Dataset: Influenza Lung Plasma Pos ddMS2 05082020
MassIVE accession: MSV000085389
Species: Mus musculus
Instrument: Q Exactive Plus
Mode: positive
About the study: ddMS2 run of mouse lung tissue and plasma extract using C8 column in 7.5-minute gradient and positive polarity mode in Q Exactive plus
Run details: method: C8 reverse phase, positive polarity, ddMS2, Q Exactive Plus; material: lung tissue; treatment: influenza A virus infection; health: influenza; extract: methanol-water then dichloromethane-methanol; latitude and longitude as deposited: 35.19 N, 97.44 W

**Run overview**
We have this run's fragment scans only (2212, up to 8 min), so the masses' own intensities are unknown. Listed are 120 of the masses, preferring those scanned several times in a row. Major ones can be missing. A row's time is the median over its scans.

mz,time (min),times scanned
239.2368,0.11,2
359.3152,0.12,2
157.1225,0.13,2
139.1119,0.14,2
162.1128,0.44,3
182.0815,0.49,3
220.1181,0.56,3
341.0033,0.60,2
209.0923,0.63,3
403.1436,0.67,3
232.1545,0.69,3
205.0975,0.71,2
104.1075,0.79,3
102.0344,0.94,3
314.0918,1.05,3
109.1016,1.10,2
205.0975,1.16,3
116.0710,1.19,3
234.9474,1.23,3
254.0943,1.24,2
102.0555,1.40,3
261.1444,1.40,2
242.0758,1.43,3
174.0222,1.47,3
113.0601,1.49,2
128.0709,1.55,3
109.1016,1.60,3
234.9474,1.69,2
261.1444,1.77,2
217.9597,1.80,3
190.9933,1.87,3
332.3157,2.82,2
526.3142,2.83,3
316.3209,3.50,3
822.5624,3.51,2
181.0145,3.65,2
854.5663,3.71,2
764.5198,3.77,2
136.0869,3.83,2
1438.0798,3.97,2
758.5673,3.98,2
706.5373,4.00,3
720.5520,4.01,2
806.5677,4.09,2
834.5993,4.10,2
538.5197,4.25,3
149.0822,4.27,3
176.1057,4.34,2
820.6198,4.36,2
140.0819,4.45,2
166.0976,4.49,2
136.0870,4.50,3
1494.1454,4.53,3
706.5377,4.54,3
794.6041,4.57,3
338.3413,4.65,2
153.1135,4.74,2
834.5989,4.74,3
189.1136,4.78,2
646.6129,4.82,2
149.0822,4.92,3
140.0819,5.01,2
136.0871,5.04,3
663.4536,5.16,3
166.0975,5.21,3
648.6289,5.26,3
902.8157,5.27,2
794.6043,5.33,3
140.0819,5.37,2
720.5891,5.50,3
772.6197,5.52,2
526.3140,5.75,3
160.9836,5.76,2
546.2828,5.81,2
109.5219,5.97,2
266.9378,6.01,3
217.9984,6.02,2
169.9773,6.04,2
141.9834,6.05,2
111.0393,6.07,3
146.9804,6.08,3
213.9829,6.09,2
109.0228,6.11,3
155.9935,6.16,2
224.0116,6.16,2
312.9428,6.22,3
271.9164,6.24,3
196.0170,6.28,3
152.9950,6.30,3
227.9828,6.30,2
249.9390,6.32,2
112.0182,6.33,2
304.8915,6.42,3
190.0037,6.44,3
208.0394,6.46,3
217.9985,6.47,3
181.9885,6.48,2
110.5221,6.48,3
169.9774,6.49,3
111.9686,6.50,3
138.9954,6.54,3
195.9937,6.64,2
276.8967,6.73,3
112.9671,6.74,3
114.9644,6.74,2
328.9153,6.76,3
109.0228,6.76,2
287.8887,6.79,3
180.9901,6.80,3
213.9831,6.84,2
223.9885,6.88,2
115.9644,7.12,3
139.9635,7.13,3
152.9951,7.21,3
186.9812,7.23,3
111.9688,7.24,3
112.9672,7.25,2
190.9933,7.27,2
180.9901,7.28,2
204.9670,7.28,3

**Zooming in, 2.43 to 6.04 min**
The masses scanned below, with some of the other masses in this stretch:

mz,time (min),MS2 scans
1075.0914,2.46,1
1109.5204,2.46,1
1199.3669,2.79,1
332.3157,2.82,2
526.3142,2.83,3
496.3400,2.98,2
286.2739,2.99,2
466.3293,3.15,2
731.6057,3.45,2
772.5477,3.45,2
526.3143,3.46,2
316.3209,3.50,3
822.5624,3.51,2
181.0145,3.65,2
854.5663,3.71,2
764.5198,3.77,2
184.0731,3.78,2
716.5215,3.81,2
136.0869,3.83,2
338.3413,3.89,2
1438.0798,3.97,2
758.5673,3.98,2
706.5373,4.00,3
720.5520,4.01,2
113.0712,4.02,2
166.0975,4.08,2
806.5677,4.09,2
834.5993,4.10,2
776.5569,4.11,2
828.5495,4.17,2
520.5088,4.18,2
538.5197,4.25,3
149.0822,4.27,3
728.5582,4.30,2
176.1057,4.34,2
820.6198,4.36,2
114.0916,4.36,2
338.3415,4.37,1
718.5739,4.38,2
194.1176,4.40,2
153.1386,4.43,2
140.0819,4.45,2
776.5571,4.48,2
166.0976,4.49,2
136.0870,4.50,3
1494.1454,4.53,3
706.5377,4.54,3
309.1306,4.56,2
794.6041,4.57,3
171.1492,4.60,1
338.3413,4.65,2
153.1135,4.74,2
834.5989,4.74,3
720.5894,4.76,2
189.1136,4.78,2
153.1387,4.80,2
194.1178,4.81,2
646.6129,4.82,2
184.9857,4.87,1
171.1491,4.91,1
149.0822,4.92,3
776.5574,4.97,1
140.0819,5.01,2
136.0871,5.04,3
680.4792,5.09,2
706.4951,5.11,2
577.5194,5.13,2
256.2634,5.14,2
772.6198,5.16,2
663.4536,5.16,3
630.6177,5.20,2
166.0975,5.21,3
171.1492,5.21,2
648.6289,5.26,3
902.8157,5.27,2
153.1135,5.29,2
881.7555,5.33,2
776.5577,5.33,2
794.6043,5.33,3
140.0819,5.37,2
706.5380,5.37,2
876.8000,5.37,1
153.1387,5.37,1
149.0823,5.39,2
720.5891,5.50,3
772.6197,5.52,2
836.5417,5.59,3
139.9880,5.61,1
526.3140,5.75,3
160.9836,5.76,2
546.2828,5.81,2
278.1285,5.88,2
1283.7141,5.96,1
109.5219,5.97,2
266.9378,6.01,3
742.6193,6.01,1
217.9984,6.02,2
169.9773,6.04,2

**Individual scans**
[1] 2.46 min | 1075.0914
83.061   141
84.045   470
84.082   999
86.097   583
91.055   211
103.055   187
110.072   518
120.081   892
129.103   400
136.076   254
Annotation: By mass alone: 120.081 C8H10N+, 110.072 C5H8N3+, 103.055 C8H7+, 91.055 C7H7+, 86.097 C5H12N+, 84.082 C5H10N+, 84.045 C4H6NO+, 83.061 C4H7N2+. Often a marker: 120.081 (phenylalanine immonium), 110.072 (histidine immonium), 91.055 (benzyl or tropylium); isomers are possible.

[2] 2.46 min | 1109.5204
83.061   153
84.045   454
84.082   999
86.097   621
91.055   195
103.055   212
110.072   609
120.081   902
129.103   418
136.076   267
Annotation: By mass alone: 120.081 C8H10N+, 110.072 C5H8N3+, 103.055 C8H7+, 91.055 C7H7+, 86.097 C5H12N+, 84.082 C5H10N+, 84.045 C4H6NO+, 83.061 C4H7N2+. Often a marker: 120.081 (phenylalanine immonium), 110.072 (histidine immonium), 91.055 (benzyl or tropylium); isomers are possible.

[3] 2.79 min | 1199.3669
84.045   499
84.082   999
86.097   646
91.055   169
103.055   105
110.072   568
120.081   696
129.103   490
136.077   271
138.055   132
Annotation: By mass alone: 136.077 C8H10NO+, 120.081 C8H10N+, 110.072 C5H8N3+, 103.055 C8H7+, 91.055 C7H7+, 86.097 C5H12N+, 84.082 C5H10N+, 84.045 C4H6NO+. Often a marker: 136.077 (tyrosine immonium), 120.081 (phenylalanine immonium), 110.072 (histidine immonium); isomers are possible.

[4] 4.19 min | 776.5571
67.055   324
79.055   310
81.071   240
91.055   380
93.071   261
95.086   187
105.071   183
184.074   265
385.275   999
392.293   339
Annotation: Ion formula probably C45H79NO7P+.
Fragment ions:
- 392.293 = C20H43NO4P+
- 184.074 = C5H15NO4P+
- 105.071 = C8H9+
- 95.086 = C7H11+
- 93.071 = C7H9+
- 91.055 = C7H7+
- 81.071 = C6H9+
- 79.055 = C6H7+
- 67.055 = C5H7+

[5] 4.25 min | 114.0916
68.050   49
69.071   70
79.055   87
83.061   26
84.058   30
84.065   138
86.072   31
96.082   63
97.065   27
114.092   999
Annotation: Ion formula C6H12NO+; adduct and structure open.
Fragment ions:
- 114.092 = C6H12NO+ precursor
- 97.065 = C6H9O+
- 96.082 = C6H10N+
- 79.055 = C6H7+
- 69.071 = C5H9+
- 68.050 = C4H6N+

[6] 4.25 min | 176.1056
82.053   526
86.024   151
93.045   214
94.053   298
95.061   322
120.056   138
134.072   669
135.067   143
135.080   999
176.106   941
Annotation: By mass alone: 135.067 C6H7N4+, 134.072 C7H8N3+, 120.056 C6H6N3+, 86.024 C3H4NO2+.

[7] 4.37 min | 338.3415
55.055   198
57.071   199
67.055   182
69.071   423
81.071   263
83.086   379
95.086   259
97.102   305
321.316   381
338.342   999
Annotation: C22H44NO+; most likely C22H43NO as [M+H]+. No structure assigned. Likely class: Fatty Acyls. A better scan would help confirm this.
Fragment ions:
- 338.342 = C22H44NO+ precursor
- 321.316 = C22H41O+
- 97.102 = C7H13+
- 95.086 = C7H11+
- 83.086 = C6H11+
- 81.071 = C6H9+
- 69.071 = C5H9+
- 67.055 = C5H7+
- 57.071 = C4H9+
- 55.055 = C4H7+

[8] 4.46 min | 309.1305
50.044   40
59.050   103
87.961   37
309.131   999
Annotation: Ion formula probably C14H22NaO6+. A better scan would help confirm this.
Fragment ions:
- 309.131 = C14H22NaO6+ precursor
- 59.050 = C3H7O+

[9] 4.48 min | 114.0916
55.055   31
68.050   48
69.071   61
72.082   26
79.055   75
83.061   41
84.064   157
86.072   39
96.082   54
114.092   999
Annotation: Ion formula C6H12NO+; adduct and structure open.
Fragment ions:
- 114.092 = C6H12NO+ precursor
- 96.082 = C6H10N+
- 79.055 = C6H7+
- 72.082 = C4H10N+
- 69.071 = C5H9+
- 68.050 = C4H6N+
- 55.055 = C4H7+

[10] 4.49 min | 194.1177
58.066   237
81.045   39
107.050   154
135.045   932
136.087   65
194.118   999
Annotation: C11H16NO2+; most likely C11H16NO2 as [M]+. No structure assigned.
Candidates for C11H16NO2 [M]+, with the chance of each:
- 57% (4-carboxyphenyl)methyl-trimethylazanium, C[N+](C)(C)Cc1ccc(C(=O)O)cc1
- 6% (3-carboxyphenyl)methyl-trimethylazanium, C[N+](C)(C)Cc1cccc(C(=O)O)c1
- 37% something else
Fragment ions:
- 194.118 = C11H16NO2+ precursor
- 135.045 = C8H7O2+
- 107.050 = C7H7O+
- 58.066 = C3H8N+

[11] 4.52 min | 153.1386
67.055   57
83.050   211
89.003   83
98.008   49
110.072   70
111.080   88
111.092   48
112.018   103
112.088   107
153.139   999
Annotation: Ion formula C9H17N2+; adduct and structure open. Another ion of the same compound would help confirm this.

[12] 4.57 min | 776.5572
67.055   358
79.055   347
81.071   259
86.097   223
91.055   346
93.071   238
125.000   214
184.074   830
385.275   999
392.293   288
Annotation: Ion formula probably C45H79NO7P+.
Fragment ions:
- 392.293 = C20H43NO4P+
- 184.074 = C5H15NO4P+
- 125.000 = C2H6O4P+
- 93.071 = C7H9+
- 91.055 = C7H7+
- 86.097 = C5H12N+
- 81.071 = C6H9+
- 79.055 = C6H7+
- 67.055 = C5H7+

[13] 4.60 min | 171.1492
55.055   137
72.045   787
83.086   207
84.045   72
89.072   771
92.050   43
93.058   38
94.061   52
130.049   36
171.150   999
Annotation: C9H19N2O+; most likely C9H18N2O as [M+H]+. No structure assigned.
Candidates for C9H18N2O [M+H]+, with the chance of each:
- 27% 3-Cyclohexyl-1,1-dimethylurea, CN(C)C(=O)NC1CCCCC1
- 73% something else
Fragment ions:
- 171.150 = C9H19N2O+ precursor
- 92.050 = C6H6N+
- 89.072 = C3H9N2O+
- 84.045 = C4H6NO+
- 83.086 = C6H11+
- 72.045 = C3H6NO+
- 55.055 = C4H7+

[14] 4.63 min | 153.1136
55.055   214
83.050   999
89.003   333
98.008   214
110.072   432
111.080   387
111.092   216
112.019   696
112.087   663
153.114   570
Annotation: Ion formula C7H13N4+; adduct and structure open.
Fragment ions:
- 153.114 = C7H13N4+ precursor
- 112.087 = C5H10N3+
- 111.092 = C6H11N2+
- 110.072 = C5H8N3+
- 55.055 = C4H7+

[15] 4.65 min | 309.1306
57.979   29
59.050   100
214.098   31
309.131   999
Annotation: Ion formula probably C14H22NaO6+.
Candidates for C14H22O6 [M+Na]+, with the chance of each:
- 6% bis(2-methoxyethyl) cyclohex-4-ene-1,2-dicarboxylate, COCCOC(=O)C1CC=CCC1C(=O)OCCOC
- 4% bis(2-methoxyethyl) cyclohex-3-ene-1,2-dicarboxylate, COCCOC(=O)C1C=CCCC1C(=O)OCCOC
- 90% something else
Fragment ions:
- 309.131 = C14H22NaO6+ precursor
- 59.050 = C3H7O+

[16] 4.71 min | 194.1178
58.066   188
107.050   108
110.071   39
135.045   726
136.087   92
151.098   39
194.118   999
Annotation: C11H16NO2+; most likely C11H16NO2 as [M]+. No structure assigned.
Candidates for C11H16NO2 [M]+, with the chance of each:
- 57% (4-carboxyphenyl)methyl-trimethylazanium, C[N+](C)(C)Cc1ccc(C(=O)O)cc1
- 6% (3-carboxyphenyl)methyl-trimethylazanium, C[N+](C)(C)Cc1cccc(C(=O)O)c1
- 37% something else
Fragment ions:
- 194.118 = C11H16NO2+ precursor
- 135.045 = C8H7O2+
- 107.050 = C7H7O+
- 58.066 = C3H8N+

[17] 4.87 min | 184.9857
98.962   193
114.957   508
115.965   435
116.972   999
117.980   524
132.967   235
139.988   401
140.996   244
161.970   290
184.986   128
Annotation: Likely inorganic or metal-containing ion.

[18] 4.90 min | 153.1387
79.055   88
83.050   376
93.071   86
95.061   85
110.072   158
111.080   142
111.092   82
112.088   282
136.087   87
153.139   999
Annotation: Ion formula probably C9H17N2+. A better scan would help confirm this.

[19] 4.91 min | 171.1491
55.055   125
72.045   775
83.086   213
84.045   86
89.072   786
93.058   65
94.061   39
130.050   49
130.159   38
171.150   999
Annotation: C9H19N2O+; most likely C9H18N2O as [M+H]+. No structure assigned.
Candidates for C9H18N2O [M+H]+, with the chance of each:
- 27% 3-Cyclohexyl-1,1-dimethylurea, CN(C)C(=O)NC1CCCCC1
- 73% something else
Fragment ions:
- 171.150 = C9H19N2O+ precursor
- 89.072 = C3H9N2O+
- 84.045 = C4H6NO+
- 83.086 = C6H11+
- 72.045 = C3H6NO+
- 55.055 = C4H7+

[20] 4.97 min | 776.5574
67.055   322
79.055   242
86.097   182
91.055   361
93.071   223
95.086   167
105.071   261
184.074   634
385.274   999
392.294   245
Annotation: Ion formula probably C45H79NO7P+. Likely class: Glycerophospholipids.
Fragment ions:
- 392.294 = C20H43NO4P+
- 184.074 = C5H15NO4P+
- 105.071 = C8H9+
- 95.086 = C7H11+
- 93.071 = C7H9+
- 91.055 = C7H7+
- 86.097 = C5H12N+
- 79.055 = C6H7+
- 67.055 = C5H7+

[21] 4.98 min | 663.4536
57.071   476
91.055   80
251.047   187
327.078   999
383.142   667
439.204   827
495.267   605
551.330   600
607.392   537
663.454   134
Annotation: By mass alone: 91.055 C7H7+, 57.071 C4H9+.

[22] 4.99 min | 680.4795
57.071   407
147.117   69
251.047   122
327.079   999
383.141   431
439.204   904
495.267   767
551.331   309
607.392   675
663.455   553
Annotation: Ion formula probably C42H67NO4P+. Likely class: Organic phosphoric acids and derivatives.
Fragment ions:
- 663.455 = C42H64O4P+
- 551.331 = C34H48O4P+
- 495.267 = C30H40O4P+
- 439.204 = C26H32O4P+
- 251.047 = C12H12O4P+
- 147.117 = C11H15+
- 57.071 = C4H9+

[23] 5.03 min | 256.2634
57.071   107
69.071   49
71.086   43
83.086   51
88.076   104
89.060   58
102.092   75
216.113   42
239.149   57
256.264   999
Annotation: C16H34NO+; most likely C16H33NO as [M+H]+. No structure assigned.
Candidates for C16H33NO [M+H]+, with the chance of each:
- 17% Palmitamide, CCCCCCCCCCCCCCCC(N)=O
- 6% 4-Dodecylmorpholine, CCCCCCCCCCCCN1CCOCC1
- 77% something else
Fragment ions:
- 256.264 = C16H34NO+ precursor
- 102.092 = C5H12NO+
- 88.076 = C4H10NO+
- 83.086 = C6H11+
- 71.086 = C5H11+
- 69.071 = C5H9+
- 57.071 = C4H9+

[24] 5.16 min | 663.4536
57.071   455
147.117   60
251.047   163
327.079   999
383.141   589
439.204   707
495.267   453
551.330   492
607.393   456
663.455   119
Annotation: By mass alone: 147.117 C11H15+, 57.071 C4H9+.

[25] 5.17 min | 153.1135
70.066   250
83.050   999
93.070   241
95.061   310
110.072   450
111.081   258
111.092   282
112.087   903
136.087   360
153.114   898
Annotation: Ion formula C7H13N4+; adduct and structure open.
Fragment ions:
- 153.114 = C7H13N4+ precursor
- 136.087 = C7H10N3+
- 112.087 = C5H10N3+
- 111.092 = C6H11N2+
- 110.072 = C5H8N3+
- 95.061 = C5H7N2+
- 70.066 = C4H8N+

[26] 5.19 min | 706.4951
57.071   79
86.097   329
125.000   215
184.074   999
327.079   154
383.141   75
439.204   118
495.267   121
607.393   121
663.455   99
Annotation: By mass alone: 86.097 C5H12N+, 57.071 C4H9+.

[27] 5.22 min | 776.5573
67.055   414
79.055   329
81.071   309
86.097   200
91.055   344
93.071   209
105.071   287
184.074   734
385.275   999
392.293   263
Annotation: Ion formula probably C45H79NO7P+. Likely class: Glycerophospholipids.
Fragment ions:
- 392.293 = C24H40O4+•
- 184.074 = C5H15NO4P+
- 105.071 = C8H9+
- 93.071 = C7H9+
- 91.055 = C7H7+
- 86.097 = C5H12N+
- 81.071 = C6H9+
- 79.055 = C6H7+
- 67.055 = C5H7+

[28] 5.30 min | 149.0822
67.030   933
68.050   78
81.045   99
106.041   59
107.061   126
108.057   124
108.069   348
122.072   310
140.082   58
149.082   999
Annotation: C7H9N4+; most likely C7H8N4 as [M+H]+. No structure assigned.
Candidates for C7H8N4 [M+H]+, with the chance of each:
- 15% (2,6-dimethylpyrimidin-4-yl)cyanamide, Cc1cc(NC#N)nc(C)n1
- 10% 5,7-dimethyl-[1,2,4]triazolo[1,5-a]pyrimidine, Cc1cc(C)n2ncnc2n1
- 5% 5,7-dimethyl-[1,2,4]triazolo[4,3-c]pyrimidine, Cc1cc2nncn2c(C)n1
- 3% 5,7-Dimethyl-[1,2,4]triazolo[4,3-a]pyrimidine, Cc1cc(C)n2cnnc2n1
- 67% something else
Fragment ions:
- 149.082 = C7H9N4+ precursor
- 122.072 = C6H8N3+
- 108.069 = C6H8N2+•
- 108.057 = C5H6N3+
- 107.061 = C6H7N2+
- 106.041 = C5H4N3+
- 81.045 = C4H5N2+
- 68.050 = C4H6N+
- 67.030 = C3H3N2+

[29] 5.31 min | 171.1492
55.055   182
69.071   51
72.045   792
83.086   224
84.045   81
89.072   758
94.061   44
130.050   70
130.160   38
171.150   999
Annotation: [M+H]+ of C9H18N2O; best candidate, uncertain: 3-Cyclohexyl-1,1-dimethylurea, CN(C)C(=O)NC1CCCCC1.
Candidates for C9H18N2O [M+H]+, with the chance of each:
- 54% 3-Cyclohexyl-1,1-dimethylurea, CN(C)C(=O)NC1CCCCC1
- 46% something else
Fragment ions:
- 171.150 = C9H19N2O+ precursor
- 89.072 = C3H9N2O+
- 84.045 = C4H6NO+
- 83.086 = C6H11+
- 72.045 = C3H6NO+
- 69.071 = C5H9+
- 55.055 = C4H7+

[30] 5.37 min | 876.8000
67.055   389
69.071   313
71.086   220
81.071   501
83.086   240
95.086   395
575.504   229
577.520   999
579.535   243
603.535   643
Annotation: Level 3: TG 52:2 | C55H102O6 | [M+NH4]+.
Fragment ions:
- 577.520 = C37H69O4+
- 95.086 = C7H11+
- 83.086 = C6H11+
- 81.071 = C6H9+
- 71.086 = C5H11+
- 69.071 = C5H9+
- 67.055 = C5H7+

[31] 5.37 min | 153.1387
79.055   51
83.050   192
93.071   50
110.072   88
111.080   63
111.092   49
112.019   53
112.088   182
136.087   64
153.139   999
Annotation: Ion formula probably C9H17N2+. A better scan would help confirm this.

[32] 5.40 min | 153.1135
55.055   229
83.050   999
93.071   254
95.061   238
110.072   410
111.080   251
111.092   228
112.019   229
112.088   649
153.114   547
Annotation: Ion formula C7H13N4+; adduct and structure open.
Fragment ions:
- 153.114 = C7H13N4+ precursor
- 112.088 = C5H10N3+
- 111.092 = C6H11N2+
- 110.072 = C5H8N3+
- 95.061 = C5H7N2+
- 55.055 = C4H7+

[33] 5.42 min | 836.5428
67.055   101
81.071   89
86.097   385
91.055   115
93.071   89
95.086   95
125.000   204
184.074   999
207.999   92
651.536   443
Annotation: C46H79NO10P+; most likely C46H78NO10P as [M+H]+. No structure assigned. Likely class: Glycerophospholipids. A better scan would help confirm this.
Fragment ions:
- 184.074 = C5H15NO4P+
- 125.000 = C2H6O4P+
- 95.086 = C7H11+
- 93.071 = C7H9+
- 91.055 = C7H7+
- 86.097 = C5H12N+
- 81.071 = C6H9+
- 67.055 = C5H7+

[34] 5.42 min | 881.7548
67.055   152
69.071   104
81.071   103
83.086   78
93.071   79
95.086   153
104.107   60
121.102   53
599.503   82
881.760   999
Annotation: Appears at about the same time as scan 30, and together they fit one molecule, C55H102O6, as [M+NH4]+ there and [M+Na]+ here. The ion is then C55H102NaO6+.
Fragment ions:
- 881.760 = C55H102NaO6+ precursor
- 599.503 = C37H68NaO4+
- 121.102 = C9H13+
- 95.086 = C7H11+
- 93.071 = C7H9+
- 83.086 = C6H11+
- 81.071 = C6H9+
- 69.071 = C5H9+
- 67.055 = C5H7+

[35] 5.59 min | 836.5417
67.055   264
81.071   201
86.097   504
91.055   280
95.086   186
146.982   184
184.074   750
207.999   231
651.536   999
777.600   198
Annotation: Ion formula C46H79NO10P+; adduct and structure open.
Fragment ions:
- 184.074 = C5H15NO4P+
- 95.086 = C7H11+
- 91.055 = C7H7+
- 86.097 = C5H12N+
- 81.071 = C6H9+
- 67.055 = C5H7+

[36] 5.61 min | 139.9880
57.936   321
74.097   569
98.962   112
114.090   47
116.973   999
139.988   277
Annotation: Likely inorganic or metal-containing ion. A better scan would help confirm this.

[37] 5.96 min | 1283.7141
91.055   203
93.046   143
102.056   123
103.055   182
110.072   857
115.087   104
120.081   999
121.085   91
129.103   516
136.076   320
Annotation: By mass alone: 136.076 C8H10NO+, 120.081 C8H10N+, 115.087 C5H11N2O+, 110.072 C5H8N3+, 103.055 C8H7+, 102.056 C4H8NO2+, 93.046 C5H5N2+, 91.055 C7H7+. Often a marker: 136.076 (tyrosine immonium), 120.081 (phenylalanine immonium), 110.072 (histidine immonium); isomers are possible.

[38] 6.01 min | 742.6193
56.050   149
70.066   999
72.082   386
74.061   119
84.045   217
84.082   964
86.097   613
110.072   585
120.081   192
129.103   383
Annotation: By mass alone: 120.081 C8H10N+, 110.072 C5H8N3+, 86.097 C5H12N+, 84.082 C5H10N+, 84.045 C4H6NO+, 74.061 C3H8NO+, 72.082 C4H10N+, 70.066 C4H8N+, 56.050 C3H6N+. Often a marker: 120.081 (phenylalanine immonium), 110.072 (histidine immonium), 86.097 (leucine or isoleucine immonium); isomers are possible.

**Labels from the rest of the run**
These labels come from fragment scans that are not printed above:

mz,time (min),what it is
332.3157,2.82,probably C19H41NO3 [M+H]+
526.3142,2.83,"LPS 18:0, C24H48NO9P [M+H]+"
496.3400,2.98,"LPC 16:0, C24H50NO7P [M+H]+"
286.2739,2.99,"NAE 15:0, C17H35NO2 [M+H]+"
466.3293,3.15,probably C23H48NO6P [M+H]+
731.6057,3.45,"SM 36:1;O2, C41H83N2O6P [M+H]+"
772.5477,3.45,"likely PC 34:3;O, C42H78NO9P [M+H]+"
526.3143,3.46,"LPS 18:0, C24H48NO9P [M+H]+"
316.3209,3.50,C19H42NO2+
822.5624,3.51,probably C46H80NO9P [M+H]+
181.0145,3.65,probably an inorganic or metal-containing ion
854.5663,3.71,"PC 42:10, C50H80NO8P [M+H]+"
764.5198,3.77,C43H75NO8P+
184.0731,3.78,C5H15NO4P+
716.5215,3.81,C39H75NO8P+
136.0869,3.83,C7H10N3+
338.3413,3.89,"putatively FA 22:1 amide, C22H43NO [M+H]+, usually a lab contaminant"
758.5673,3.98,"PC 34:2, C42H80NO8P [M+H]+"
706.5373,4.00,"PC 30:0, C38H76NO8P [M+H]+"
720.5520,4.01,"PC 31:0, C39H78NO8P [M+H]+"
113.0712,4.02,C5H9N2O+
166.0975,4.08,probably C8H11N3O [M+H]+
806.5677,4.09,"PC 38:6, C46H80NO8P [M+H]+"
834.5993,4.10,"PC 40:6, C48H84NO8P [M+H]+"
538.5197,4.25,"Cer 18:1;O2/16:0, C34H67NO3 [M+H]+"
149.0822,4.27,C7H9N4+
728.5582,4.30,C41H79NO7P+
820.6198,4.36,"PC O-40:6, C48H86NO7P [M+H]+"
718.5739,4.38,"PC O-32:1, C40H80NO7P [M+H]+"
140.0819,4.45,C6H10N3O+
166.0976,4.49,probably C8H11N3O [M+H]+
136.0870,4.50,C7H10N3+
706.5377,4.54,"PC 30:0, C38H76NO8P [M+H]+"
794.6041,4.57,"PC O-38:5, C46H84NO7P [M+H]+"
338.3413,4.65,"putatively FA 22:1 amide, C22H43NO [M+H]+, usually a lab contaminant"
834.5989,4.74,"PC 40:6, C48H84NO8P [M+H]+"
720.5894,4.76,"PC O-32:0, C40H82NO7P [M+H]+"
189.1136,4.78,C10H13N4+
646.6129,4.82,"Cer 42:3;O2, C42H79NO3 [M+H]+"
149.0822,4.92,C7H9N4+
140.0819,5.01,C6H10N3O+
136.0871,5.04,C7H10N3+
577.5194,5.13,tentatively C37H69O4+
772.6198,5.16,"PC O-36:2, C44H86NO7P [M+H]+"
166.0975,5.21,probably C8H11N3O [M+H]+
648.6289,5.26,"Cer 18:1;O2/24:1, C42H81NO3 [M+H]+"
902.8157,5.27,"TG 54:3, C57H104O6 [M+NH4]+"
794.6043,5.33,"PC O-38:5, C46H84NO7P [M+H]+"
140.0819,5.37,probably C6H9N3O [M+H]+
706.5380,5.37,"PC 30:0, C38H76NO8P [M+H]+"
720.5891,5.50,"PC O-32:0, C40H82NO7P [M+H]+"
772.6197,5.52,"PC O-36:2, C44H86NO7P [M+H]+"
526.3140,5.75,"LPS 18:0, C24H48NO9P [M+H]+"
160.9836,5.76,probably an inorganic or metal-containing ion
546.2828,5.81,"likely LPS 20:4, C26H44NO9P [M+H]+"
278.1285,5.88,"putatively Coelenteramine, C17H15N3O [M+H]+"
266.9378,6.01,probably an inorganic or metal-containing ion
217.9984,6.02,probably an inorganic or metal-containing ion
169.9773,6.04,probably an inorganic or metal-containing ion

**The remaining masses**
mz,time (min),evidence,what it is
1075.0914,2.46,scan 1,unknown
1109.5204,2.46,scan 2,unknown
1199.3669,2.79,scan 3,unknown
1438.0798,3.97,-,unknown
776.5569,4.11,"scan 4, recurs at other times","tentatively C45H79NO7P+ (perhaps background, or a peak's tail)"
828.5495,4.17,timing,probably [M+Na]+ of the molecule that gives 806.5677 (PC 38:6)
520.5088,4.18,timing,probably [M+H-H2O]+ of the molecule that gives 538.5197 (Cer 18:1;O2/16:0)
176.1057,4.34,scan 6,unknown
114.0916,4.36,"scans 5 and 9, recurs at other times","C6H12NO+ (perhaps background, or a peak's tail)"
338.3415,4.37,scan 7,probably C22H43NO [M+H]+
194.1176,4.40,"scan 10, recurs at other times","probably C11H16NO2 [M]+ (perhaps background, or a peak's tail)"
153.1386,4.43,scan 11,probably C9H17N2+
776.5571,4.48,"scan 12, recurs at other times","tentatively C45H79NO7P+ (perhaps background, or a peak's tail)"
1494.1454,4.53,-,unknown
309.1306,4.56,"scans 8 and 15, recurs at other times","tentatively C14H22NaO6+ (perhaps background, or a peak's tail)"
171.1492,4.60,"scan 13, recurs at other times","probably C9H18N2O [M+H]+ (perhaps background, or a peak's tail)"
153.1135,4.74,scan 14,C7H13N4+
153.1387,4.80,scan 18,tentatively C9H17N2+
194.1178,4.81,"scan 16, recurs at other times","probably C11H16NO2 [M]+ (perhaps background, or a peak's tail)"
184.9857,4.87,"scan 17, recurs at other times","probably an inorganic or metal-containing ion (perhaps background, or a peak's tail)"
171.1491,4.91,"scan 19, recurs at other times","probably C9H18N2O [M+H]+ (perhaps background, or a peak's tail)"
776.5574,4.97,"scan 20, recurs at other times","tentatively C45H79NO7P+ (perhaps background, or a peak's tail)"
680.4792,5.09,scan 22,tentatively C42H67NO4P+
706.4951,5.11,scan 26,unknown
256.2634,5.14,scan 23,probably C16H33NO [M+H]+
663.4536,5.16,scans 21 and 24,unknown
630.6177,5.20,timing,probably [M+H-H2O]+ of the molecule that gives 648.6289 (Cer 18:1;O2/24:1)
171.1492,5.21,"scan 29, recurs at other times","tentatively 3-Cyclohexyl-1,1-dimethylurea, C9H18N2O [M+H]+ (perhaps background, or a peak's tail)"
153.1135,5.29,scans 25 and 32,C7H13N4+
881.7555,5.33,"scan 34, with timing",probably [M+Na]+ of the molecule that gives 876.8000 (TG 52:2)
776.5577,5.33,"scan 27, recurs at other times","tentatively C45H79NO7P+ (perhaps background, or a peak's tail)"
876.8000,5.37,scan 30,"TG 52:2, C55H102O6 [M+NH4]+"
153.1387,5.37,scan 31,tentatively C9H17N2+
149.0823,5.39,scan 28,probably C7H8N4 [M+H]+
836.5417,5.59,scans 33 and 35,probably C46H78NO10P [M+H]+
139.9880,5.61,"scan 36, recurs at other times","probably an inorganic or metal-containing ion (perhaps background, or a peak's tail)"
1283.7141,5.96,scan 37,unknown
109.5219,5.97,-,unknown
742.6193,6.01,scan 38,unknown

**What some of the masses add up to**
- At 4.09 min, 2 masses probably come from one molecule, PC 38:6 (C46H80NO8P): 806.5677 [M+H]+ and 828.5495 [M+Na]+.
- At 4.25 min, 2 masses probably come from one molecule, Cer 18:1;O2/16:0 (C34H67NO3): 538.5197 [M+H]+ and 520.5088 [M+H-H2O]+.
- At 5.26 min, 2 masses probably come from one molecule, Cer 18:1;O2/24:1 (C42H81NO3): 648.6289 [M+H]+ and 630.6177 [M+H-H2O]+.
- At 5.37 min, 2 masses probably come from one molecule, TG 52:2 (C55H102O6): 876.8000 [M+NH4]+ and 881.7555 [M+Na]+.